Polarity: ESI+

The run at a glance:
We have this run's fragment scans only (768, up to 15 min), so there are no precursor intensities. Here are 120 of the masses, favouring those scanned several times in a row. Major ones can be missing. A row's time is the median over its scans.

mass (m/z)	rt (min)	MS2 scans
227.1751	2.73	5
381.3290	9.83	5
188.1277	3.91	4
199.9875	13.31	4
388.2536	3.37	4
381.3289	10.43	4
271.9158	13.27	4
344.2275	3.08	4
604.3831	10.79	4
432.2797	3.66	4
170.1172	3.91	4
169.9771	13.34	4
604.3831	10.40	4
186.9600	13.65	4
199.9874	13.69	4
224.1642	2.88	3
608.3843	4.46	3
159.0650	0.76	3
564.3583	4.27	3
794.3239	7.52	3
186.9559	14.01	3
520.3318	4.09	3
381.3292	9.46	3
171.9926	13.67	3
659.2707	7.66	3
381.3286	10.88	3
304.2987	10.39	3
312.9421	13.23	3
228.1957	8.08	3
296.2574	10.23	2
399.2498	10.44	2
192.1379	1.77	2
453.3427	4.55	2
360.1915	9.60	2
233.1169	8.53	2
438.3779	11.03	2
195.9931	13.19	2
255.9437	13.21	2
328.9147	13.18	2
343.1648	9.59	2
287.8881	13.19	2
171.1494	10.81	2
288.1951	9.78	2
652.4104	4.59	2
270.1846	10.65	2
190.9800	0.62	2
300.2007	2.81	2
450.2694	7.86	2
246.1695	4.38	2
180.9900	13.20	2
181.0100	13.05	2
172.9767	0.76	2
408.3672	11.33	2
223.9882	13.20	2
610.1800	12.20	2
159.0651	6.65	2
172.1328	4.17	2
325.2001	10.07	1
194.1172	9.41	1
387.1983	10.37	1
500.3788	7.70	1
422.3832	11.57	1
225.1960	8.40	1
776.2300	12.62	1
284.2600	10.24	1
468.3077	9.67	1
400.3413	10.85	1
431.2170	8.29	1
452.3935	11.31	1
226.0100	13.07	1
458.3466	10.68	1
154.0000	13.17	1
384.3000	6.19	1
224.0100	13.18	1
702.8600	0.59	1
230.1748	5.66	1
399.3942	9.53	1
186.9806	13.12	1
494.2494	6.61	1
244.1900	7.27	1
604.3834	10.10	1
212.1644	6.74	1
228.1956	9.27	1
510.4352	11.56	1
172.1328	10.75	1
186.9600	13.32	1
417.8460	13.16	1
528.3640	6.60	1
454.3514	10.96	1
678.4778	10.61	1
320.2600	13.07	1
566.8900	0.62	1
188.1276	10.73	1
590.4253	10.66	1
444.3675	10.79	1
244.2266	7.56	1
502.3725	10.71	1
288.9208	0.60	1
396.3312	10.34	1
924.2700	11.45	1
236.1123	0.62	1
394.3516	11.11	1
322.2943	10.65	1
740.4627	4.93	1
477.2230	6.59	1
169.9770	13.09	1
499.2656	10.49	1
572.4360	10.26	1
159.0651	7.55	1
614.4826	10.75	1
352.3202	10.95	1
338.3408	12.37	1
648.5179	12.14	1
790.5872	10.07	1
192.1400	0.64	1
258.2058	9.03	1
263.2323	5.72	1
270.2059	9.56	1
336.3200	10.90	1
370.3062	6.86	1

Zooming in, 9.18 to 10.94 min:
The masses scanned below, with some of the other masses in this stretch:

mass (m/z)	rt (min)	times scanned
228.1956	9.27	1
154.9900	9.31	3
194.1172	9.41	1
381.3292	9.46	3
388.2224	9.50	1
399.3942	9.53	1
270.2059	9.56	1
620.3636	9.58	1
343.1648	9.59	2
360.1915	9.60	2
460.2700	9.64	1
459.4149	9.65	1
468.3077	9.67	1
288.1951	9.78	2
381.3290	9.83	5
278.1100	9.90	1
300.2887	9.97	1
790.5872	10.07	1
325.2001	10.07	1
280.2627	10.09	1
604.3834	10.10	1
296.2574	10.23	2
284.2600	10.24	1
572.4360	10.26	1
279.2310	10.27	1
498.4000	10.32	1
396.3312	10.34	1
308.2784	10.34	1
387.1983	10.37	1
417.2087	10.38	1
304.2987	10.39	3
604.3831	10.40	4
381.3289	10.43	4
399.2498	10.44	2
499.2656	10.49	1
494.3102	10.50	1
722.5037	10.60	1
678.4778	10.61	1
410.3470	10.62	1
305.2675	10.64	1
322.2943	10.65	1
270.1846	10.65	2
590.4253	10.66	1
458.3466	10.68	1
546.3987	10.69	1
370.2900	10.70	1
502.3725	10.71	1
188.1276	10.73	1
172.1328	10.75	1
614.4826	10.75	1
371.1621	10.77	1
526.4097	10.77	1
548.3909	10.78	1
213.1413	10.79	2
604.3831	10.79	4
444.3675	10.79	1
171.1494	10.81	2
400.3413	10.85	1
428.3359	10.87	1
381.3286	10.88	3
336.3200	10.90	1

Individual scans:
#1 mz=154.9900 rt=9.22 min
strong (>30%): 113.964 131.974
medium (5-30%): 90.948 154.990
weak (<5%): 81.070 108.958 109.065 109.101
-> Reads as inorganic or metal-containing ion. (p = 0.80)

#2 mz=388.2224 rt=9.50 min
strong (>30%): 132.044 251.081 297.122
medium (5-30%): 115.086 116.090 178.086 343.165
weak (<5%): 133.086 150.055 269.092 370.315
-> Likely formula C21H26N2O4 ([M+NH4]+, ion C21H30N3O4+). Some main peaks are unassigned, so the spectrum may be mixed.

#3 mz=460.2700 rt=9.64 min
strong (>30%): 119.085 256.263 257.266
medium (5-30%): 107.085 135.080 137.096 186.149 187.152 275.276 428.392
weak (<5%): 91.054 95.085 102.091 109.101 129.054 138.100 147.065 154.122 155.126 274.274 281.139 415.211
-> Tentative composition C27H34N5O2+. (p = 0.57).
Assigned peaks:
  415.211 = C25H27N4O2+
  186.149 = C10H20NO2+
  154.122 = C9H16NO+
  137.096 = C9H13O+
  135.080 = C9H11O+
  119.085 = C9H11+
  107.085 = C8H11+

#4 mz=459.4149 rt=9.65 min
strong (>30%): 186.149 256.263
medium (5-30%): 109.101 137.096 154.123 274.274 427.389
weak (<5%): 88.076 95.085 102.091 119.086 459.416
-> Tentative composition C26H55N2O4+. (p = 0.83).
Assigned peaks:
  459.416 = precursor
  427.389 = C25H51N2O3+
  274.274 = C16H36NO2+
  256.263 = C16H34NO+
  186.149 = C10H20NO2+
  154.123 = C9H16NO+
  137.096 = C9H13O+
  119.086 = C9H11+
  109.101 = C8H13+
  95.085 = C7H11+

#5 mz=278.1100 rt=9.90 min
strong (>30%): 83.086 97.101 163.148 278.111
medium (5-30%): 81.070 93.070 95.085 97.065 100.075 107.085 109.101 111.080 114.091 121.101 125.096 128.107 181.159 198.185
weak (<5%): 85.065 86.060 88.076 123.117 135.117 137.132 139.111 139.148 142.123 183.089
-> Likely formula C12H24BrNO ([M+H]+, ion C12H25BrNO+). (p = 0.70).
Candidates for C12H24BrNO [M+H]+, with the chance of each:
  12-bromododecanamide, NC(=O)CCCCCCCCCCCBr 0.37
  something else 0.63
Assigned peaks:
  278.111 = precursor
  198.185 = C12H24NO+
  142.123 = C8H16NO+
  139.148 = C10H19+
  139.111 = C9H15O+
  137.132 = C10H17+
  135.117 = C10H15+
  128.107 = C7H14NO+
  125.096 = C8H13O+
  123.117 = C9H15+
  121.101 = C9H13+
  114.091 = C6H12NO+
  111.080 = C7H11O+
  109.101 = C8H13+
  107.085 = C8H11+
  100.075 = C5H10NO+
  97.101 = C7H13+
  97.065 = C6H9O+
  95.085 = C7H11+
  93.070 = C7H9+
  88.076 = C4H10NO+
  86.060 = C4H8NO+
  85.065 = C5H9O+
  83.086 = C6H11+
  81.070 = C6H9+

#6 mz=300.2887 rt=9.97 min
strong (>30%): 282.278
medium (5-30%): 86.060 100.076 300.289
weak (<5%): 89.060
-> A weak lead: SPB 18:1;O2, C18H37NO2, [M+H]+. (p = 0.59).
Assigned peaks:
  300.289 = precursor
  282.278 = C18H36NO+
  100.076 = C5H10NO+
  86.060 = C4H8NO+

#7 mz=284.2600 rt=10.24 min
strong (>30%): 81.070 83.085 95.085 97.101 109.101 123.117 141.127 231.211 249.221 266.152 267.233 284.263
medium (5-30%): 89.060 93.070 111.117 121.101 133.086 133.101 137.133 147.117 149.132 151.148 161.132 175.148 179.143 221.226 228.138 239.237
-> Neutral losses: NH3 to 267.233.

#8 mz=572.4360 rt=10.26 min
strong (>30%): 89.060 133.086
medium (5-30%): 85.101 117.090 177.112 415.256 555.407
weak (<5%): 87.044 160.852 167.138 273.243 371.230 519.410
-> [M+NH4]+ of C28H58O10; a weak lead is CCCCCCCCCCOCCOCCOCCOCCOCCOCCOCCOCCOCCO or something close to it. (p = 0.51).
Assigned peaks:
  555.407 = C28H59O10+
  177.112 = C8H17O4+
  133.086 = C6H13O3+
  117.090 = C6H13O2+
  89.060 = C4H9O2+
  85.101 = C6H13+

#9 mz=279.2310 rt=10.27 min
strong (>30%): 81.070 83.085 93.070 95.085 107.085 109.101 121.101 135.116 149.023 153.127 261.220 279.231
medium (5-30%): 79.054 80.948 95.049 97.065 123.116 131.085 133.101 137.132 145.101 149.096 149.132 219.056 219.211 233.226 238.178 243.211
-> The ion is C18H31O2+. (p = 1.00).
Assigned peaks:
  279.231 = precursor
  261.220 = C18H29O+
  243.211 = C18H27+
  233.226 = C17H29+
  219.211 = C16H27+
  153.127 = C10H17O+
  149.132 = C11H17+
  149.096 = C10H13O+
  145.101 = C11H13+
  137.132 = C10H17+
  135.116 = C10H15+
  133.101 = C10H13+
  131.085 = C10H11+
  123.116 = C9H15+
  121.101 = C9H13+
  109.101 = C8H13+
  107.085 = C8H11+
  97.065 = C6H9O+
  95.085 = C7H11+
  95.049 = C6H7O+
  93.070 = C7H9+
  83.085 = C6H11+
  81.070 = C6H9+
  79.054 = C6H7+

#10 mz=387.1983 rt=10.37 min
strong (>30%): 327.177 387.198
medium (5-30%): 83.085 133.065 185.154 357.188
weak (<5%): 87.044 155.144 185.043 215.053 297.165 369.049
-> Tentative composition C17H32NaO8+. (p = 0.70).
Assigned peaks:
  387.198 = precursor
  357.188 = C16H30NaO7+
  327.177 = C15H28NaO6+
  185.154 = C11H21O2+
  133.065 = C9H9O+
  83.085 = C6H11+

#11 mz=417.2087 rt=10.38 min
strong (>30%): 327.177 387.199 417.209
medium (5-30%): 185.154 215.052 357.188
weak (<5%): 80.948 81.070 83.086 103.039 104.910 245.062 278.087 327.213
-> Likely formula C18H34O9 ([M+Na]+, ion C18H34NaO9+). Another ion of the same compound would help confirm this. (p = 0.80).
Assigned peaks:
  417.209 = precursor
  387.199 = C17H32NaO8+
  357.188 = C16H30NaO7+
  327.213 = C16H32NaO5+
  327.177 = C15H28NaO6+
  215.052 = C7H12NaO6+
  185.154 = C11H21O2+
  83.086 = C6H11+

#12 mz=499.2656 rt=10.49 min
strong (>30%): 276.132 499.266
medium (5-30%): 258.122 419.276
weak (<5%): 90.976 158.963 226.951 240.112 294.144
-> Likely formula C27H40O7 ([M+Na]+, ion C27H40NaO7+). Another ion of the same compound would help confirm this. (p = 0.71).
Assigned peaks:
  499.266 = precursor
  276.132 = C14H21NaO4+•
  258.122 = C14H19NaO3+•

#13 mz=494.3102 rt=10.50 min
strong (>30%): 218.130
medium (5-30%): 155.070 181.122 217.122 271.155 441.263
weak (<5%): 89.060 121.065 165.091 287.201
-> Elutes with scan 12, and the two masses fit one molecule, C27H40O7, as [M+Na]+ there and [M+NH4]+ here. The ion is then C27H44NO7+.
Assigned peaks:
  441.263 = C27H37O5+
  271.155 = C14H23O5+
  218.130 = C14H18O2+•
  217.122 = C14H17O2+
  181.122 = C11H17O2+
  155.070 = C8H11O3+

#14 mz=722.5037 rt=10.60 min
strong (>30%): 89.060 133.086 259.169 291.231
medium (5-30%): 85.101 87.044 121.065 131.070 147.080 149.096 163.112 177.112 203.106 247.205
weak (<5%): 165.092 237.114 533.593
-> [M+NH4]+ of C37H68O12; a weak lead is CCCCCCCCCc1ccc(OCCOCCOCCOCCOCCOCCOCCOCCOCCOCCOCCO)cc1 or something close to it. (p = 0.52). Class: Phenol ethers.
Candidates for C37H68O12 [M+NH4]+, with the chance of each:
  CCCCCCCCCc1ccc(OCCOCCOCCOCCOCCOCCOCCOCCOCCOCCOCCO)cc1 0.34
  CCCCCCC(C)(C)c1ccc(OCCOCCOCCOCCOCCOCCOCCOCCOCCOCCOCCO)cc1 0.09
  CCC(C)CCC(CC)c1ccc(OCCOCCOCCOCCOCCOCCOCCOCCOCCOCCOCCO)cc1 0.04
  something else 0.53
Assigned peaks:
  291.231 = C19H31O2+
  259.169 = C17H23O2+
  247.205 = C17H27O+
  203.106 = C13H15O2+
  177.112 = C8H17O4+
  165.092 = C10H13O2+
  163.112 = C11H15O+
  149.096 = C10H13O+
  147.080 = C10H11O+
  133.086 = C6H13O3+
  131.070 = C6H11O3+
  121.065 = C8H9O+
  89.060 = C4H9O2+
  87.044 = C4H7O2+
  85.101 = C6H13+

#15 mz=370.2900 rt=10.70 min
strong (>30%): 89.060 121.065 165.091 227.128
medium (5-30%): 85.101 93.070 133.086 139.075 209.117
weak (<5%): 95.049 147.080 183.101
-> Unassigned.

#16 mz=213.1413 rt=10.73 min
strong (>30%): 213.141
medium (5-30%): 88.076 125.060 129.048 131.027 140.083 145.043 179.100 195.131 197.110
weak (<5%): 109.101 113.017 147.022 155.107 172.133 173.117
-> Neutral losses: H2O to 195.131.

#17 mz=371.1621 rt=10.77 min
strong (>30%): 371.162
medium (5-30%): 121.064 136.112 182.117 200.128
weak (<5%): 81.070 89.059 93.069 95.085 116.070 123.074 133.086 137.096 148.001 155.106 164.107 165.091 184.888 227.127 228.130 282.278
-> Unassigned.

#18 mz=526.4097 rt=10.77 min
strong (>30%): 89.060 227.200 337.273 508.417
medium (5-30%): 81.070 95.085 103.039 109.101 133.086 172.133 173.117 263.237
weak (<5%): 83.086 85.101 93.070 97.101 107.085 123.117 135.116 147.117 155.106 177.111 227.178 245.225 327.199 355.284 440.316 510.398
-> Unknown.

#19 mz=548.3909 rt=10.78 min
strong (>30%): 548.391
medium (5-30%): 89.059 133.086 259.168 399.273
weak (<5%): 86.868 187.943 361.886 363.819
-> No annotation.

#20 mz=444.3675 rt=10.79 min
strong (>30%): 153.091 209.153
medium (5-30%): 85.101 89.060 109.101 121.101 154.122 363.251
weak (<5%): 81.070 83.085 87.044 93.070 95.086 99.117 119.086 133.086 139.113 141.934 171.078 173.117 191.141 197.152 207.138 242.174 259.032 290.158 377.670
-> Tentative composition C25H50NO5+. (p = 0.84).
Assigned peaks:
  209.153 = C13H21O2+
  154.122 = C9H16NO+
  153.091 = C9H13O2+
  121.101 = C9H13+
  109.101 = C8H13+
  85.101 = C6H13+

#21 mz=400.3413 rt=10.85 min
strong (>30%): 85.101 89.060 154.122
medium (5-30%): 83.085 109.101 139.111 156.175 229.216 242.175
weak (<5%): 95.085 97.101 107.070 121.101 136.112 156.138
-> The ion is C23H46NO4+. (p = 0.99).
Assigned peaks:
  242.175 = C13H24NO3+
  229.216 = C14H29O2+
  156.175 = C10H22N+
  154.122 = C9H16NO+
  139.111 = C9H15O+
  109.101 = C8H13+
  95.085 = C7H11+
  85.101 = C6H13+
  83.085 = C6H11+

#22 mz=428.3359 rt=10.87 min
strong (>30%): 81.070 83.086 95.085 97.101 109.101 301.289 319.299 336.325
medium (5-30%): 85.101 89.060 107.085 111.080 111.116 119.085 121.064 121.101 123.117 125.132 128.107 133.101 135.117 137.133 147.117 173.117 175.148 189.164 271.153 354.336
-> The ion is C24H46NO5+. (p = 0.96).
Assigned peaks:
  354.336 = C22H44NO2+
  336.325 = C22H42NO+
  319.299 = C22H39O+
  301.289 = C22H37+
  271.153 = C14H23O5+
  189.164 = C14H21+
  175.148 = C13H19+
  173.117 = C9H17O3+
  147.117 = C11H15+
  137.133 = C10H17+
  135.117 = C10H15+
  133.101 = C10H13+
  128.107 = C7H14NO+
  125.132 = C9H17+
  123.117 = C9H15+
  121.101 = C9H13+
  121.064 = C8H9O+
  119.085 = C9H11+
  111.116 = C8H15+
  111.080 = C7H11O+
  109.101 = C8H13+
  107.085 = C8H11+
  97.101 = C7H13+
  95.085 = C7H11+
  85.101 = C6H13+
  83.086 = C6H11+
  81.070 = C6H9+

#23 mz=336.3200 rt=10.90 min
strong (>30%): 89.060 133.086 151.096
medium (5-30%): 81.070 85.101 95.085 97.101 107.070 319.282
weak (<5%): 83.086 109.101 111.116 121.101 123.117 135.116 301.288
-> Unassigned.

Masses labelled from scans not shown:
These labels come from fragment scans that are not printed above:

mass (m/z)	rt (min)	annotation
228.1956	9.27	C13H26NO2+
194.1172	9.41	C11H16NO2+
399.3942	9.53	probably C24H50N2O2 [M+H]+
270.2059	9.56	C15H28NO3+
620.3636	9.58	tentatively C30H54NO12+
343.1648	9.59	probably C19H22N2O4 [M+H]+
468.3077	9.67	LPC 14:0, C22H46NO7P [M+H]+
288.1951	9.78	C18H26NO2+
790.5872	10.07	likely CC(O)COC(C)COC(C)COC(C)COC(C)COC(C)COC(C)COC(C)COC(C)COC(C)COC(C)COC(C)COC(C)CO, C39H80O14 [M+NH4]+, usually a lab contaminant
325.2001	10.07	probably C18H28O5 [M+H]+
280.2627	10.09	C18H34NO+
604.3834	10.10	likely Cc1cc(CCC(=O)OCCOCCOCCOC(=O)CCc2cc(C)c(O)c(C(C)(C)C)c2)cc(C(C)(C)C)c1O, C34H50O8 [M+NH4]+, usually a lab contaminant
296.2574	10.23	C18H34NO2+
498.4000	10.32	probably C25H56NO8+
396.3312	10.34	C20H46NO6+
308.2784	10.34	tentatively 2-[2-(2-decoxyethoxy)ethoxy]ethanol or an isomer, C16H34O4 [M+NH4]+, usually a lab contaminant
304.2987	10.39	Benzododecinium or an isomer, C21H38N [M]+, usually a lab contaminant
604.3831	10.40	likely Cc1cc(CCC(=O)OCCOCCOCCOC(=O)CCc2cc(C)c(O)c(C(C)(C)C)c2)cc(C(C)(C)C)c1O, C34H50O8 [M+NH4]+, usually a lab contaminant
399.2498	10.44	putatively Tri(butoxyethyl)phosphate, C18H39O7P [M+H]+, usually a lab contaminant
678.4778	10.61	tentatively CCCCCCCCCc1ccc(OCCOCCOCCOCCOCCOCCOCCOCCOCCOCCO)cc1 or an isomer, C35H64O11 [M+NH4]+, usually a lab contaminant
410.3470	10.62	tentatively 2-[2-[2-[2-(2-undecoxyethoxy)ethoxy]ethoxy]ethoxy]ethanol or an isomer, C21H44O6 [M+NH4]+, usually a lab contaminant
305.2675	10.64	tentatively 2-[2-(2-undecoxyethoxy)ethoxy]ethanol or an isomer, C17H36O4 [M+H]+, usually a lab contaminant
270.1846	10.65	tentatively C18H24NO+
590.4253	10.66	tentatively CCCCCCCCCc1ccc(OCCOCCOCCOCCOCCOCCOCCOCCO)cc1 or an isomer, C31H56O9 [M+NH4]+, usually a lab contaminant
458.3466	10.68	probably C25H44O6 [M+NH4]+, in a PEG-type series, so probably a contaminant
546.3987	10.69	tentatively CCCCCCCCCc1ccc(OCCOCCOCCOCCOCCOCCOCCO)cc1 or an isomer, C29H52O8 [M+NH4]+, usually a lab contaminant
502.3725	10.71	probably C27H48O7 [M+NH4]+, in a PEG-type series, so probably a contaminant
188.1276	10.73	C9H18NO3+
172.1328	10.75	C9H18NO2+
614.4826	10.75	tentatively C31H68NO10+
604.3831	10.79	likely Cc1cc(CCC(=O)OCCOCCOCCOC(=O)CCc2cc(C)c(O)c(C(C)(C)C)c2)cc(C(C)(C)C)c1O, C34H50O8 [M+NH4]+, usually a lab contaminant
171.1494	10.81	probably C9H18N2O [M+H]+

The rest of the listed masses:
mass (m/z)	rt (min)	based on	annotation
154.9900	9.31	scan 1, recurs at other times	probably an inorganic or metal-containing ion (perhaps background, or a peak's tail)
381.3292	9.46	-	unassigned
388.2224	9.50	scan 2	probably C21H26N2O4 [M+NH4]+ (the spectrum may be mixed)
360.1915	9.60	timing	probably [M+NH4]+ of the molecule that gives 343.1648 (C19H22N2O4)
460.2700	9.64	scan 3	tentatively C27H34N5O2+
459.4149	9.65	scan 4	tentatively C26H55N2O4+
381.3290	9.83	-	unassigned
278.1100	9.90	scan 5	probably C12H24BrNO [M+H]+
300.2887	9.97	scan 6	tentatively SPB 18:1;O2, C18H37NO2 [M+H]+
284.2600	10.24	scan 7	unassigned
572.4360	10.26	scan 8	tentatively CCCCCCCCCCOCCOCCOCCOCCOCCOCCOCCOCCOCCO or an isomer, C28H58O10 [M+NH4]+, usually a lab contaminant
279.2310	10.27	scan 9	C18H31O2+
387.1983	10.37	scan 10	tentatively C17H32NaO8+
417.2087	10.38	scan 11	probably C18H34O9 [M+Na]+
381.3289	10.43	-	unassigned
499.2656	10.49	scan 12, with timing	probably [M+Na]+ of the molecule that gives 494.3102 (C27H40O7)
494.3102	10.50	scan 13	probably C27H40O7 [M+NH4]+
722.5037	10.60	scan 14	tentatively CCCCCCCCCc1ccc(OCCOCCOCCOCCOCCOCCOCCOCCOCCOCCOCCO)cc1 or an isomer, C37H68O12 [M+NH4]+, usually a lab contaminant
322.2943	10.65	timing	probably [M+NH4]+ of the molecule that gives 305.2675 (tentatively 2-[2-(2-undecoxyethoxy)ethoxy]ethanol or an isomer), usually a lab contaminant
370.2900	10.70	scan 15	unassigned
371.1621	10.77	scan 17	unassigned
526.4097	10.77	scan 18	unassigned
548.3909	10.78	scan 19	unassigned
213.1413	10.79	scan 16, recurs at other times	unassigned (perhaps background, or a peak's tail)
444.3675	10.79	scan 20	tentatively C25H50NO5+
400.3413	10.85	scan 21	C23H46NO4+
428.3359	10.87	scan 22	C24H46NO5+
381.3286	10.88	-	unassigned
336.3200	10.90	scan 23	unassigned

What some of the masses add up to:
- At 9.59 min, 2 masses probably come from one molecule, C19H22N2O4: 343.1648 [M+H]+ and 360.1915 [M+NH4]+.
- At 10.50 min, 2 masses probably come from one molecule, C27H40O7: 494.3102 [M+NH4]+ and 499.2656 [M+Na]+.
- At 10.64 min, 2 masses probably come from one molecule, tentatively 2-[2-(2-undecoxyethoxy)ethoxy]ethanol or an isomer (C17H36O4), usually a lab contaminant: 305.2675 [M+H]+ and 322.2943 [M+NH4]+.